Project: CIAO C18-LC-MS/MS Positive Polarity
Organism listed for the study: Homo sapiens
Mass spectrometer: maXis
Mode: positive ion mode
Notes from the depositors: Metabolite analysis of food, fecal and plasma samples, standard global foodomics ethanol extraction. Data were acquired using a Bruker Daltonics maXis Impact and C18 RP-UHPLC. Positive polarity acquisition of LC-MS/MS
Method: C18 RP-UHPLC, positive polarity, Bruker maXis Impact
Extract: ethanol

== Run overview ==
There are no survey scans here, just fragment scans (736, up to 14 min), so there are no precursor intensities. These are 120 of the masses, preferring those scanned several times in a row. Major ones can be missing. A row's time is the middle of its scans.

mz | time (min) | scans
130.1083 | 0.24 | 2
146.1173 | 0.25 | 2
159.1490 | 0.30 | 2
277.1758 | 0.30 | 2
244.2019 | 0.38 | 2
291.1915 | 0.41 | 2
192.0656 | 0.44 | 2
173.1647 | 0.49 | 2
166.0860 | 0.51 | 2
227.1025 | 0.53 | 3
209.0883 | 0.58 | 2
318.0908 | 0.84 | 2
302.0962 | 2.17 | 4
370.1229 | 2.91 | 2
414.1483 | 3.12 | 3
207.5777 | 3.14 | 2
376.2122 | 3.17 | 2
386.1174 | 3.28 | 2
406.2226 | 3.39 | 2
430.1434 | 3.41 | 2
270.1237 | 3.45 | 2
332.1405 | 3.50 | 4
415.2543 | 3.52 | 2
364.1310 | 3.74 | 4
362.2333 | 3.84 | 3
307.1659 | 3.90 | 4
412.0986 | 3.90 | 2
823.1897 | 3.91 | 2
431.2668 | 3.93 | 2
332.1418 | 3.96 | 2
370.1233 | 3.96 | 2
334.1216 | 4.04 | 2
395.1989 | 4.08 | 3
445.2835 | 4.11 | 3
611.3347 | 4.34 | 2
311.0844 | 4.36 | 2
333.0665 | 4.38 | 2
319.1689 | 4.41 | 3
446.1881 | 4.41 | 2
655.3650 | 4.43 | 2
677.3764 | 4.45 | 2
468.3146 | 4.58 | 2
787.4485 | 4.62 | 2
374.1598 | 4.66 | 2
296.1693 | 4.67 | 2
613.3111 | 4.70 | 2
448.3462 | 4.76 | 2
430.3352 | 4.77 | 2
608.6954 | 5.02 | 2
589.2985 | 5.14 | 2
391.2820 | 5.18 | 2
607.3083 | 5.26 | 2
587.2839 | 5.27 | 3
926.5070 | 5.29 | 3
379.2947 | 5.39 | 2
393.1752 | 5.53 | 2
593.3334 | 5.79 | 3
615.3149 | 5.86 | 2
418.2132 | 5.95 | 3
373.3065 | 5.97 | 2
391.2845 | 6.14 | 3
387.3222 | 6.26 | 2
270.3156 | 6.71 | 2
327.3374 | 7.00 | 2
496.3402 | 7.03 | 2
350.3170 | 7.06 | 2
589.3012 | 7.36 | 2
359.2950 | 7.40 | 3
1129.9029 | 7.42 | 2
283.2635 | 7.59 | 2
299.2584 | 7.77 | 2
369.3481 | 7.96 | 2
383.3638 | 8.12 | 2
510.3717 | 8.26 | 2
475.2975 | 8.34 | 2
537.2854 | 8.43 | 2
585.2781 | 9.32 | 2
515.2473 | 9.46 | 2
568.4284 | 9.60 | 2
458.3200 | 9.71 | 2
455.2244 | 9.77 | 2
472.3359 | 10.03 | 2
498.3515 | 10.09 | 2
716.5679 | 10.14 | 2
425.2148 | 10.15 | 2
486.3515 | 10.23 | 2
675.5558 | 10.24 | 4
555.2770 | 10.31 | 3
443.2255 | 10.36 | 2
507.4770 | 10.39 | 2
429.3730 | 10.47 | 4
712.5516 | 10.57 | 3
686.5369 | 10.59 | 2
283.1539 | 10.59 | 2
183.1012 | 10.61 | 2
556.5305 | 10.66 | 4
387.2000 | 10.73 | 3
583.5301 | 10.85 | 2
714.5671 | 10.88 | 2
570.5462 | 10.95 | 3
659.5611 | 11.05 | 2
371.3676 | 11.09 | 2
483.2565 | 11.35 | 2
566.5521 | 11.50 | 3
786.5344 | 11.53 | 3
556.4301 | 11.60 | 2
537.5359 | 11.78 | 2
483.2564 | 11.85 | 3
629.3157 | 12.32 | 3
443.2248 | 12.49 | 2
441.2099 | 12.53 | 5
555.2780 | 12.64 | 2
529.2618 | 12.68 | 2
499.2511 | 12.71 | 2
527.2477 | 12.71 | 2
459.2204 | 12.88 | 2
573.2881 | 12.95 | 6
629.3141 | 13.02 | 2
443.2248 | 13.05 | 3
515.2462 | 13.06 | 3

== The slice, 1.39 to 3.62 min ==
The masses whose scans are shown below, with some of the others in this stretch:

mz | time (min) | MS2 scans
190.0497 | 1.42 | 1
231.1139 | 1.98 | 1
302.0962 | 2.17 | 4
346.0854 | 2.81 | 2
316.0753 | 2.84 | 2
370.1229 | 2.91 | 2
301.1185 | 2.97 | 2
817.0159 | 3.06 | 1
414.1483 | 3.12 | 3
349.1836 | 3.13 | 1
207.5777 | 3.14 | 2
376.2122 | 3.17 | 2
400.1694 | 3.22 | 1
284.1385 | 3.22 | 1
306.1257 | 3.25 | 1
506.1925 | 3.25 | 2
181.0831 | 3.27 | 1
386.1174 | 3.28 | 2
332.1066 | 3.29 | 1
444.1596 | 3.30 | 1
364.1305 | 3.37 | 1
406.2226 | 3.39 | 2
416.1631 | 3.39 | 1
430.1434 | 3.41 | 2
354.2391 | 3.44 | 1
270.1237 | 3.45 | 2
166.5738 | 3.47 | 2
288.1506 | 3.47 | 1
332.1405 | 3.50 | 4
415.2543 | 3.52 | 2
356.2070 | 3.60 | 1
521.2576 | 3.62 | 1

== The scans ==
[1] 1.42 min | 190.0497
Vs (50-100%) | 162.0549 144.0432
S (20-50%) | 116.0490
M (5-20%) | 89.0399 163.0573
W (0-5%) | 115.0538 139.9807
[M+H]+ of C10H7NO3, probably Kynurenic acid, O=C(O)c1cc(=O)c2ccccc2[nH]1. (p = 0.78).
Peak formulas, by exact mass:
m/z 162.0549 C9H8NO2+
m/z 144.0432 C9H6NO+
m/z 116.0490 C8H6N+
m/z 115.0538 C9H7+
Possible structures for C10H7NO3 [M+H]+ (probability):
0.78 Kynurenic acid, O=C(O)c1cc(=O)c2ccccc2[nH]1
0.05 8-hydroxy-2-quinolinecarboxylic acid, O=C(O)c1ccc2cccc(O)c2n1
0.17 something else

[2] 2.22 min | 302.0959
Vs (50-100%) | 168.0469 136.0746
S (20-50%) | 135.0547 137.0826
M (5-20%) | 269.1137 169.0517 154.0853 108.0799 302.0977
[M+H]+ of C15H15N3O2S; best candidate, uncertain: Cc1c[nH]c(CSc2nc3ccc(O)cc3[nH]2)c(C)c1=O. (p = 0.57). Class: Benzimidazoles.
Peak formulas, by exact mass:
m/z 302.0977 C15H16N3O2S+ (precursor)
m/z 168.0469 C8H10NOS+
m/z 154.0853 C8H12NO2+
m/z 137.0826 C8H11NO+•
m/z 136.0746 C8H10NO+
m/z 135.0547 C7H7N2O+
m/z 108.0799 C7H10N+
Possible structures for C15H15N3O2S [M+H]+ (probability):
0.57 Cc1c[nH]c(CSc2nc3ccc(O)cc3[nH]2)c(C)c1=O
0.04 COc1ccnc(CSc2nc3c(O)cccc3[nH]2)c1C (in silico)
0.39 something else

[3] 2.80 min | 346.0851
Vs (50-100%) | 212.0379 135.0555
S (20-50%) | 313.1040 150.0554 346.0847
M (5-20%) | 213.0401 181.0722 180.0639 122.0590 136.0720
C16H16N3O4S+; most likely C16H15N3O4S as [M+H]+. No structure assigned. (p = 0.97). Class: Benzimidazoles.
Peak formulas, by exact mass:
m/z 346.0847 C16H16N3O4S+ (precursor)
m/z 313.1040 C16H15N3O4+•
m/z 212.0379 C9H10NO3S+
m/z 181.0722 C9H11NO3+•
m/z 150.0554 C8H8NO2+
m/z 135.0555 C7H7N2O+
m/z 122.0590 C7H8NO+
Possible structures for C16H15N3O4S [M+H]+ (probability):
0.19 COc1c(C(=O)O)cnc(CSc2nc3ccc(O)cc3[nH]2)c1C (in silico)
0.81 something else

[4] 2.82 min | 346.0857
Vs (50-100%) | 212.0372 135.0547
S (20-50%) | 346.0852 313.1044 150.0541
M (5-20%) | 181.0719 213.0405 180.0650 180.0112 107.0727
C16H16N3O4S+; most likely C16H15N3O4S as [M+H]+. No structure assigned. (p = 0.97). Class: Benzimidazoles.
Peak formulas, by exact mass:
m/z 346.0852 C16H16N3O4S+ (precursor)
m/z 313.1044 C16H15N3O4+•
m/z 212.0372 C9H10NO3S+
m/z 180.0650 C9H10NO3+
m/z 180.0112 C8H6NO2S+
m/z 150.0541 C8H8NO2+
m/z 135.0547 C7H7N2O+
m/z 107.0727 C7H9N+•
Possible structures for C16H15N3O4S [M+H]+ (probability):
0.19 COc1c(C(=O)O)cnc(CSc2nc3ccc(O)cc3[nH]2)c1C (in silico)
0.81 something else

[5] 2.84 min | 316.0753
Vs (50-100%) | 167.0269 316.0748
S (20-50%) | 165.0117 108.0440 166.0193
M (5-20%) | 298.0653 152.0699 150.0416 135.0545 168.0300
C15H14N3O3S+; most likely C15H13N3O3S as [M+H]+. No structure assigned. (p = 0.84).
Peak formulas, by exact mass:
m/z 316.0748 C15H14N3O3S+ (precursor)
m/z 298.0653 C15H12N3O2S+
m/z 167.0269 C7H7N2OS+
m/z 166.0193 C7H6N2OS+•
m/z 165.0117 C7H5N2OS+
m/z 152.0699 C8H10NO2+
m/z 150.0416 C7H6N2O2+•
m/z 135.0545 C7H7N2O+
m/z 108.0440 C6H6NO+

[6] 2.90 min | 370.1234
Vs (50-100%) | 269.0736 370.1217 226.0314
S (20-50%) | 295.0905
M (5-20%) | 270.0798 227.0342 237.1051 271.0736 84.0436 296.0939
C19H20N3O3S+; most likely C19H19N3O3S as [M+H]+. No structure assigned. (p = 0.95).
Peak formulas, by exact mass:
m/z 370.1217 C19H20N3O3S+ (precursor)
m/z 295.0905 C17H15N2OS+
m/z 269.0736 C15H13N2OS+
m/z 226.0314 C13H8NOS+
m/z 84.0436 C4H6NO+
Possible structures for C19H19N3O3S [M+H]+ (probability):
0.20 O=C(O)CN1CCN(C2=Nc3ccc(O)cc3Sc3ccccc32)CC1 (in silico)
0.80 something else

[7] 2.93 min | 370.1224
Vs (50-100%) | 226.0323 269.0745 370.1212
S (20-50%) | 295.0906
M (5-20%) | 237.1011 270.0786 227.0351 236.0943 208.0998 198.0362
C19H20N3O3S+; most likely C19H19N3O3S as [M+H]+. No structure assigned. (p = 0.97).
Peak formulas, by exact mass:
m/z 370.1212 C19H20N3O3S+ (precursor)
m/z 295.0906 C17H15N2OS+
m/z 269.0745 C15H13N2OS+
m/z 237.1011 C15H13N2O+
m/z 236.0943 C15H12N2O+•
m/z 226.0323 C13H8NOS+
m/z 198.0362 C12H8NS+
Possible structures for C19H19N3O3S [M+H]+ (probability):
0.20 O=C(O)CN1CCN(C2=Nc3ccc(O)cc3Sc3ccccc32)CC1 (in silico)
0.80 something else

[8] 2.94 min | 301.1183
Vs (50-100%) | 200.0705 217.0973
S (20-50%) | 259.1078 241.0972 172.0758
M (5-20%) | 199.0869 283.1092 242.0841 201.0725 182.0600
C16H17N2O4+; most likely C16H16N2O4 as [M+H]+. No structure assigned. (p = 0.97).
Peak formulas, by exact mass:
m/z 259.1078 C14H15N2O3+
m/z 241.0972 C14H13N2O2+
m/z 217.0973 C12H13N2O2+
m/z 200.0705 C12H10NO2+
m/z 199.0869 C12H11N2O+
m/z 182.0600 C12H8NO+
m/z 172.0758 C11H10NO+
Possible structures for C16H16N2O4 [M+H]+ (probability):
0.50 CC(=O)Nc1ccc(O)c(-c2cc(NC(C)=O)ccc2O)c1
0.10 CC(=O)Nc1cc(-c2ccc(O)c(NC(C)=O)c2)ccc1O
0.04 CC(=O)c1ccc(O)c(-c2cc(C(C)=O)c(N)c(N)c2O)c1
0.36 something else

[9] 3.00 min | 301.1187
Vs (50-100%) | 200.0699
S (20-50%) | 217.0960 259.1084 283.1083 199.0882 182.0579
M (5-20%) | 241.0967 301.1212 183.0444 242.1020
C16H17N2O4+; most likely C16H16N2O4 as [M+H]+. No structure assigned. (p = 0.95).
Peak formulas, by exact mass:
m/z 301.1212 C16H17N2O4+ (precursor)
m/z 283.1083 C16H15N2O3+
m/z 259.1084 C14H15N2O3+
m/z 241.0967 C14H13N2O2+
m/z 217.0960 C12H13N2O2+
m/z 200.0699 C12H10NO2+
m/z 183.0444 C12H7O2+
m/z 182.0579 C9H10O4+•
Possible structures for C16H16N2O4 [M+H]+ (probability):
0.50 CC(=O)Nc1ccc(O)c(-c2cc(NC(C)=O)ccc2O)c1
0.10 CC(=O)Nc1cc(-c2ccc(O)c(NC(C)=O)c2)ccc1O
0.04 CC(=O)c1ccc(O)c(-c2cc(C(C)=O)c(N)c(N)c2O)c1
0.36 something else

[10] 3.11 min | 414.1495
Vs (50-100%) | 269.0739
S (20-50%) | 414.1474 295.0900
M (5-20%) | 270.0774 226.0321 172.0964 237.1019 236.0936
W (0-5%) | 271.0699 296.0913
C21H24N3O4S+; most likely C21H23N3O4S as [M+H]+. No structure assigned. (p = 0.98). Class: Benzothiazepines.
Peak formulas, by exact mass:
m/z 414.1474 C21H24N3O4S+ (precursor)
m/z 295.0900 C17H15N2OS+
m/z 271.0699 C14H11N2O4+
m/z 269.0739 C15H13N2OS+
m/z 237.1019 C15H13N2O+
m/z 226.0321 C13H8NOS+
m/z 172.0964 C8H14NO3+
Possible structures for C21H23N3O4S [M+H]+ (probability):
0.17 O=C(O)COCCN1CCN(C2=Nc3ccc(O)cc3Sc3ccccc32)CC1 (in silico)
0.83 something else

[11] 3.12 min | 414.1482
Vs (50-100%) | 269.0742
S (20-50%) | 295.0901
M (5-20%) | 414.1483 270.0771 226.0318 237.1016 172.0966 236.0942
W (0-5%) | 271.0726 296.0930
C21H24N3O4S+; most likely C21H23N3O4S as [M+H]+. No structure assigned. (p = 0.98). Class: Benzothiazepines.
Peak formulas, by exact mass:
m/z 414.1483 C21H24N3O4S+ (precursor)
m/z 295.0901 C17H15N2OS+
m/z 269.0742 C15H13N2OS+
m/z 237.1016 C15H13N2O+
m/z 236.0942 C9H18NO4S+
m/z 226.0318 C13H8NOS+
m/z 172.0966 C8H14NO3+
Possible structures for C21H23N3O4S [M+H]+ (probability):
0.17 O=C(O)COCCN1CCN(C2=Nc3ccc(O)cc3Sc3ccccc32)CC1 (in silico)
0.83 something else

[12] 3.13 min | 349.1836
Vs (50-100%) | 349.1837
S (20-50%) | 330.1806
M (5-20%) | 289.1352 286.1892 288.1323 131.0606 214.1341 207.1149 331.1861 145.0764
By mass alone: 131.0606 C8H7N2+. Formula: undetermined. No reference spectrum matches.

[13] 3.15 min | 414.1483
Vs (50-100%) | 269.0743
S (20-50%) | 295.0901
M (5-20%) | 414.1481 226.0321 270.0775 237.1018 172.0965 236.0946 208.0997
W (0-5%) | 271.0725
C21H24N3O4S+; most likely C21H23N3O4S as [M+H]+. No structure assigned. (p = 0.98). Class: Benzothiazepines.
Peak formulas, by exact mass:
m/z 414.1481 C21H24N3O4S+ (precursor)
m/z 295.0901 C17H15N2OS+
m/z 269.0743 C15H13N2OS+
m/z 237.1018 C15H13N2O+
m/z 236.0946 C9H18NO4S+
m/z 226.0321 C13H8NOS+
m/z 172.0965 C8H14NO3+
Possible structures for C21H23N3O4S [M+H]+ (probability):
0.17 O=C(O)COCCN1CCN(C2=Nc3ccc(O)cc3Sc3ccccc32)CC1 (in silico)
0.83 something else

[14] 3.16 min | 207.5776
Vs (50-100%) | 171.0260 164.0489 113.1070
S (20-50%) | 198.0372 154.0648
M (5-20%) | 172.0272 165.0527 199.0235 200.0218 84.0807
Formula: undetermined. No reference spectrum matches.

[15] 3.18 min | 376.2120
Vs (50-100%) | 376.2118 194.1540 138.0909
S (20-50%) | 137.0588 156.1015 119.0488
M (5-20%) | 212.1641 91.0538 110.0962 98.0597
C21H30NO5+; most likely C21H30NO5 as [M]+. No structure assigned. (p = 0.77). Class: Hydroxy acids and derivatives.
Peak formulas, by exact mass:
m/z 376.2118 C21H30NO5+ (precursor)
m/z 212.1641 C12H22NO2+
m/z 194.1540 C12H20NO+
m/z 156.1015 C8H14NO2+
m/z 138.0909 C8H12NO+
m/z 137.0588 C8H9O2+
m/z 119.0488 C8H7O+
m/z 110.0962 C7H12N+
m/z 98.0597 C5H8NO+
m/z 91.0538 C7H7+

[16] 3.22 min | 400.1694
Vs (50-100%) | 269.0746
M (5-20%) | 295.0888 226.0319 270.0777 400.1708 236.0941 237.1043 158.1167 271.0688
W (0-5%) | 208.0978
[M+H]+ of C21H25N3O3S; best candidate, uncertain: 7-Hydroxy Quetiapine, OCCOCCN1CCN(C2=Nc3ccc(O)cc3Sc3ccccc32)CC1. (p = 0.66). Class: Benzothiazepines.
Peak formulas, by exact mass:
m/z 400.1708 C21H26N3O3S+ (precursor)
m/z 295.0888 C17H15N2OS+
m/z 269.0746 C15H13N2OS+
m/z 237.1043 C12H17N2OS+
m/z 226.0319 C13H8NOS+
m/z 158.1167 C8H16NO2+
Possible structures for C21H25N3O3S [M+H]+ (probability):
0.66 7-Hydroxy Quetiapine, OCCOCCN1CCN(C2=Nc3ccc(O)cc3Sc3ccccc32)CC1
0.06 Quetiapine Sulfoxide, [O-][S+]1c2ccccc2N=C(N2CCN(CCOCCO)CC2)c2ccccc21
0.04 OCCOCCN1CCN(C2=Nc3cc(O)ccc3Sc3ccccc32)CC1
0.24 something else

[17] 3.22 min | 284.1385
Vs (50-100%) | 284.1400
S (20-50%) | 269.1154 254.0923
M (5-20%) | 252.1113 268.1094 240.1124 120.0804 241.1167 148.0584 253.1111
C16H18N3O2+; most likely C16H17N3O2 as [M+H]+. No structure assigned. (p = 0.93).
Peak formulas, by exact mass:
m/z 284.1400 C16H18N3O2+ (precursor)
m/z 269.1154 C15H15N3O2+•
m/z 254.0923 C14H12N3O2+
m/z 252.1113 C15H14N3O+
m/z 240.1124 C14H14N3O+
m/z 120.0804 C8H10N+
Possible structures for C16H17N3O2 [M+H]+ (probability):
0.20 COc1c(C)cnc(Cc2nc3ccc(O)cc3[nH]2)c1C (in silico)
0.06 COc1ccc2nc(Cc3[nH]cc(C)c(=O)c3C)[nH]c2c1
0.74 something else

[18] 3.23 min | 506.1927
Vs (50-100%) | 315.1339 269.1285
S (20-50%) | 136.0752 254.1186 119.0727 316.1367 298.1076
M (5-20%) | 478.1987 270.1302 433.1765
C27H28N3O7+; most likely C27H27N3O7 as [M+H]+. No structure assigned. (p = 0.99). Class: Carboxylic acids and derivatives.
Peak formulas, by exact mass:
m/z 433.1765 C25H25N2O5+
m/z 315.1339 C17H19N2O4+
m/z 298.1076 C17H16NO4+
m/z 269.1285 C16H17N2O2+
m/z 136.0752 C8H10NO+
m/z 119.0727 C8H9N+•
Possible structures for C27H27N3O7 [M+H]+ (probability):
0.14 NC1Cc2ccc(O)c(c2)Oc2ccc(cc2)CC(C(=O)O)NC(=O)C(Cc2ccc(O)cc2)NC1=O (in silico)
0.03 NC1Cc2ccc(cc2)Oc2cc(ccc2O)CC(C(=O)O)N=C(O)C(Cc2ccc(O)cc2)N=C1O (in silico)
0.83 something else

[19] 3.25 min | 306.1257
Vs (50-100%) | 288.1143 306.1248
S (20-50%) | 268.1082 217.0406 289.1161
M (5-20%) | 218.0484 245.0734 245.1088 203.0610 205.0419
[M+H]+ of C15H16FN3O3, probably NCCNc1cc2c(cc1F)c(=O)c(C(=O)O)cn2C1CC1. (p = 0.72).
Peak formulas, by exact mass:
m/z 306.1248 C15H17FN3O3+ (precursor)
m/z 288.1143 C15H15FN3O2+
m/z 245.1088 C14H14FN2O+
m/z 218.0484 C11H7FN2O2+•
m/z 217.0406 C11H6FN2O2+
Possible structures for C15H16FN3O3 [M+H]+ (probability):
0.72 NCCNc1cc2c(cc1F)c(=O)c(C(=O)O)cn2C1CC1
0.28 something else

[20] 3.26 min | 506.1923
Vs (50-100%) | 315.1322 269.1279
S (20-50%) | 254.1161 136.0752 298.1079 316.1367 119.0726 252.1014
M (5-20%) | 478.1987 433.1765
C27H28N3O7+; most likely C27H27N3O7 as [M+H]+. No structure assigned. (p = 0.99). Class: Carboxylic acids and derivatives.
Peak formulas, by exact mass:
m/z 433.1765 C25H25N2O5+
m/z 315.1322 C17H19N2O4+
m/z 298.1079 C17H16NO4+
m/z 269.1279 C16H17N2O2+
m/z 254.1161 C16H16NO2+
m/z 252.1014 C16H14NO2+
m/z 136.0752 C8H10NO+
m/z 119.0726 C8H9N+•
Possible structures for C27H27N3O7 [M+H]+ (probability):
0.14 NC1Cc2ccc(O)c(c2)Oc2ccc(cc2)CC(C(=O)O)NC(=O)C(Cc2ccc(O)cc2)NC1=O (in silico)
0.03 NC1Cc2ccc(cc2)Oc2cc(ccc2O)CC(C(=O)O)N=C(O)C(Cc2ccc(O)cc2)N=C1O (in silico)
0.83 something else

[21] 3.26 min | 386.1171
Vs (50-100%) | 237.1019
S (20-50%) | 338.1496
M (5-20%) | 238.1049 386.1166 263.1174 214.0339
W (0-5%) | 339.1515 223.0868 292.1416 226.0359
Ranked ion formulas (unconfirmed): C19H20N3O4S+ 0.69. The first would be C19H19N3O4S as [M+H]+. Under C19H20N3O4S+: peaks explained: 338.1496 C19H20N3O3+, 263.1174 C17H15N2O+, 237.1019 C15H13N2O+. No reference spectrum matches.

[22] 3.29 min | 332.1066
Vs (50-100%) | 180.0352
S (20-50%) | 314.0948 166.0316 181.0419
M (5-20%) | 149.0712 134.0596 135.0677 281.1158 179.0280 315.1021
C16H18N3O3S+; most likely C16H17N3O3S as [M+H]+. No structure assigned. (p = 0.96).
Peak formulas, by exact mass:
m/z 314.0948 C16H16N3O2S+
m/z 281.1158 C16H15N3O2+•
m/z 181.0419 C8H9N2OS+
m/z 180.0352 C8H8N2OS+•
m/z 166.0316 C8H8NOS+
m/z 149.0712 C8H9N2O+
m/z 135.0677 C8H9NO+•
m/z 134.0596 C8H8NO+
Possible structures for C16H17N3O3S [M+H]+ (probability):
0.16 COc1ccc2nc(SCc3[nH]cc(C)c(=O)c3CO)[nH]c2c1 (in silico)
0.05 COc1ccc2nc(S(=O)Cc3[nH]cc(C)c(=O)c3C)[nH]c2c1
0.79 something else

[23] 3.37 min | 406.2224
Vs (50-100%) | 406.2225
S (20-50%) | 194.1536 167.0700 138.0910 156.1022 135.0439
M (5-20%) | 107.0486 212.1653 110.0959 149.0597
Tentative composition C22H32NO6+. (p = 0.56).
Peak formulas, by exact mass:
m/z 406.2225 C22H32NO6+ (precursor)
m/z 194.1536 C12H20NO+
m/z 167.0700 C9H11O3+
m/z 156.1022 C8H14NO2+
m/z 149.0597 C9H9O2+
m/z 138.0910 C8H12NO+
m/z 135.0439 C8H7O2+
m/z 110.0959 C7H12N+
m/z 107.0486 C7H7O+

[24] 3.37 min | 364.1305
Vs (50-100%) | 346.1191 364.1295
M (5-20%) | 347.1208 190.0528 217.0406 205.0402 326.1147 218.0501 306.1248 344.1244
C17H19FN3O5+; most likely C17H18FN3O5 as [M+H]+. No structure assigned. (p = 0.97). Class: Quinolines and derivatives.
Peak formulas, by exact mass:
m/z 364.1295 C17H19FN3O5+ (precursor)
m/z 346.1191 C17H17FN3O4+
m/z 344.1244 C17H18N3O5+
m/z 326.1147 C14H17FN3O5+
m/z 306.1248 C15H17FN3O3+
m/z 217.0406 C11H6FN2O2+
m/z 205.0402 C10H6FN2O2+

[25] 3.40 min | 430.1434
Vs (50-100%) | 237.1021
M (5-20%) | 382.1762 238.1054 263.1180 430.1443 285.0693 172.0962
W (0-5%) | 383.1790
C21H24N3O5S+; most likely C21H23N3O5S as [M+H]+. No structure assigned. (p = 0.97). Class: Benzothiazepines.
Peak formulas, by exact mass:
m/z 430.1443 C21H24N3O5S+ (precursor)
m/z 382.1762 C21H24N3O4+
m/z 285.0693 C15H13N2O2S+
m/z 263.1180 C17H15N2O+
m/z 237.1021 C15H13N2O+
m/z 172.0962 C8H14NO3+
Possible structures for C21H23N3O5S [M+H]+ (probability):
0.20 O=C(O)COCCN1CCN(C2=Nc3ccc(O)cc3S(=O)c3ccccc32)CC1 (in silico)
0.80 something else

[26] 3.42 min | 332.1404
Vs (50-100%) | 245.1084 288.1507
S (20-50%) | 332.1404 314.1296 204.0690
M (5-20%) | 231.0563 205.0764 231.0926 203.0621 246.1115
The ion is C17H19FN3O3+. (p = 1.00). Class: Quinolines and derivatives.
Peak formulas, by exact mass:
m/z 332.1404 C17H19FN3O3+ (precursor)
m/z 314.1296 C17H17FN3O2+
m/z 288.1507 C16H19FN3O+
m/z 245.1084 C14H14FN2O+
m/z 231.0926 C13H12FN2O+
m/z 231.0563 C12H8FN2O2+
m/z 204.0690 C11H9FN2O+•
m/z 203.0621 C11H8FN2O+

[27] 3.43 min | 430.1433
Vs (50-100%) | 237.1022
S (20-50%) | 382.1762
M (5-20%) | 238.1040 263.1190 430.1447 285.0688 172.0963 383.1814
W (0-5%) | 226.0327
C21H24N3O5S+; most likely C21H23N3O5S as [M+H]+. No structure assigned. (p = 0.97). Class: Benzothiazepines.
Peak formulas, by exact mass:
m/z 430.1447 C21H24N3O5S+ (precursor)
m/z 382.1762 C21H24N3O4+
m/z 285.0688 C15H13N2O2S+
m/z 237.1022 C15H13N2O+
m/z 172.0963 C8H14NO3+
Possible structures for C21H23N3O5S [M+H]+ (probability):
0.20 O=C(O)COCCN1CCN(C2=Nc3ccc(O)cc3S(=O)c3ccccc32)CC1 (in silico)
0.80 something else

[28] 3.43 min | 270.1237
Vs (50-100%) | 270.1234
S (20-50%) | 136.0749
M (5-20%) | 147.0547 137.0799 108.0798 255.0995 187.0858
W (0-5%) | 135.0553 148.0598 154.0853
C15H16N3O2+; most likely C15H15N3O2 as [M+H]+. No structure assigned. (p = 0.96). Class: Benzimidazoles.
Peak formulas, by exact mass:
m/z 270.1234 C15H16N3O2+ (precursor)
m/z 255.0995 C14H13N3O2+•
m/z 187.0858 C11H11N2O+
m/z 154.0853 C8H12NO2+
m/z 147.0547 C8H7N2O+
m/z 136.0749 C8H10NO+
m/z 135.0553 C7H7N2O+
m/z 108.0798 C7H10N+
Possible structures for C15H15N3O2 [M+H]+ (probability):
0.19 Cc1c[nH]c(Cc2nc3ccc(O)cc3[nH]2)c(C)c1=O (in silico)
0.81 something else

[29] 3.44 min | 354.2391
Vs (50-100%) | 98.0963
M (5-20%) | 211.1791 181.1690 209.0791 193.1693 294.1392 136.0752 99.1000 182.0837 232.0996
C18H32N3O4+; most likely C18H31N3O4 as [M+H]+. No structure assigned. (p = 0.73).
Peak formulas, by exact mass:
m/z 211.1791 C12H23N2O+
m/z 193.1693 C12H21N2+
m/z 181.1690 C11H21N2+
m/z 136.0752 C8H10NO+
m/z 98.0963 C6H12N+

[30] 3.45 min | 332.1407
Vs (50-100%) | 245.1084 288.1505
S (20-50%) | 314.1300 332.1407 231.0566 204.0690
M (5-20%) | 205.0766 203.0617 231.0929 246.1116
The ion is C17H19FN3O3+. (p = 1.00).
Peak formulas, by exact mass:
m/z 332.1407 C17H19FN3O3+ (precursor)
m/z 314.1300 C17H17FN3O2+
m/z 288.1505 C16H19FN3O+
m/z 245.1084 C14H14FN2O+
m/z 231.0929 C13H12FN2O+
m/z 231.0566 C12H8FN2O2+
m/z 204.0690 C11H9FN2O+•
m/z 203.0617 C11H8FN2O+

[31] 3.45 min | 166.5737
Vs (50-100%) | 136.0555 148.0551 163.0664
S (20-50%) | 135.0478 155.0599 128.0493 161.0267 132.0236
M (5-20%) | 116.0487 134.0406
Formula: undetermined. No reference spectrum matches.

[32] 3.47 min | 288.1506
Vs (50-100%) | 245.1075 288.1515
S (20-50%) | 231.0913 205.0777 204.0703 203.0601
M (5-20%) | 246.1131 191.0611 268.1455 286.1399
Ranked ion formulas (unconfirmed): C18H23ClN+ 0.08. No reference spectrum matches.

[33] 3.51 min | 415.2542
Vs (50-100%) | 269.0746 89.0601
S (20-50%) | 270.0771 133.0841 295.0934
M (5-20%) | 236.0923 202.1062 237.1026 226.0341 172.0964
Tentative composition C18H39O10+. Much of the strong signal is not assigned to this ion.

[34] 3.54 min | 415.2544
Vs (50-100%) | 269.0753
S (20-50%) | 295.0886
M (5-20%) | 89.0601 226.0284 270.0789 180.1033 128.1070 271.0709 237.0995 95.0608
By mass alone: 128.1070 C7H14NO+, 95.0608 C5H7N2+, 89.0601 C4H9O2+. Formula: undetermined. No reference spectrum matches.

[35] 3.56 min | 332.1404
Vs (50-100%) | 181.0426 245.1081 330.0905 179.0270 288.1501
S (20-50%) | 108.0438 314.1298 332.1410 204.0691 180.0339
C17H19FN3O3+; most likely C17H18FN3O3 as [M+H]+. No structure assigned.

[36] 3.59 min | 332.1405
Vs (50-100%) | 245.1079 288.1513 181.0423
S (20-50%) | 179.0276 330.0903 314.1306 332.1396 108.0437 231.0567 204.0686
C17H19FN3O3+; most likely C17H18FN3O3 as [M+H]+. No structure assigned. (p = 1.00). Class: Quinolines and derivatives.
Peak formulas, by exact mass:
m/z 332.1396 C17H19FN3O3+ (precursor)
m/z 314.1306 C17H17FN3O2+
m/z 288.1513 C16H19FN3O+
m/z 231.0567 C12H8FN2O2+
m/z 108.0437 C6H6NO+

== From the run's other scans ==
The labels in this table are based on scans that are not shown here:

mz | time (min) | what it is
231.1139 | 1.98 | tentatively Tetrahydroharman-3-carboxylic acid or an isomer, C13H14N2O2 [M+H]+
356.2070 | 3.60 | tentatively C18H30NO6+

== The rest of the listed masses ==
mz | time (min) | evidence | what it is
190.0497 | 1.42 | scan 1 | likely Kynurenic acid, C10H7NO3 [M+H]+
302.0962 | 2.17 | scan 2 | tentatively Cc1c[nH]c(CSc2nc3ccc(O)cc3[nH]2)c(C)c1=O, C15H15N3O2S [M+H]+
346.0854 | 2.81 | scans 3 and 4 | probably C16H15N3O4S [M+H]+
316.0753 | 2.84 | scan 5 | probably C15H13N3O3S [M+H]+
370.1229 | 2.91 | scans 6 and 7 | probably C19H19N3O3S [M+H]+
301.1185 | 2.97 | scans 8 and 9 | probably C16H16N2O4 [M+H]+
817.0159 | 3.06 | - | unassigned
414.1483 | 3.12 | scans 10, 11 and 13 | probably C21H23N3O4S [M+H]+
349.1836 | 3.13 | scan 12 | unassigned
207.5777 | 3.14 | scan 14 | unassigned
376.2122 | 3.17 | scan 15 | probably C21H30NO5 [M]+
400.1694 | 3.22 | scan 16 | tentatively 7-Hydroxy Quetiapine, C21H25N3O3S [M+H]+
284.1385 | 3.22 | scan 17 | probably C16H17N3O2 [M+H]+
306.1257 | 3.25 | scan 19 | likely NCCNc1cc2c(cc1F)c(=O)c(C(=O)O)cn2C1CC1, C15H16FN3O3 [M+H]+
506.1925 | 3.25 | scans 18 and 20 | probably C27H27N3O7 [M+H]+
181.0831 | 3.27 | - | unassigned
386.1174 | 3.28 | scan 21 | unassigned
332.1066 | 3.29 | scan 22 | probably C16H17N3O3S [M+H]+
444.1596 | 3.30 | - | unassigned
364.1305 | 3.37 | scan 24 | probably C17H18FN3O5 [M+H]+
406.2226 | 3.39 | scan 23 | tentatively C22H32NO6+
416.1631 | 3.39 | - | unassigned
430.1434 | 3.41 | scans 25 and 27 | probably C21H23N3O5S [M+H]+
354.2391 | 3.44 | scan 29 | probably C18H31N3O4 [M+H]+
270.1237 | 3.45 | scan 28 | probably C15H15N3O2 [M+H]+
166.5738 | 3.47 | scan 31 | unassigned
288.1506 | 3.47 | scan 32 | unassigned
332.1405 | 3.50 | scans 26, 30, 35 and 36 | probably C17H18FN3O3 [M+H]+
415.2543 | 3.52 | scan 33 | tentatively C18H39O10+ (the spectrum may be mixed)
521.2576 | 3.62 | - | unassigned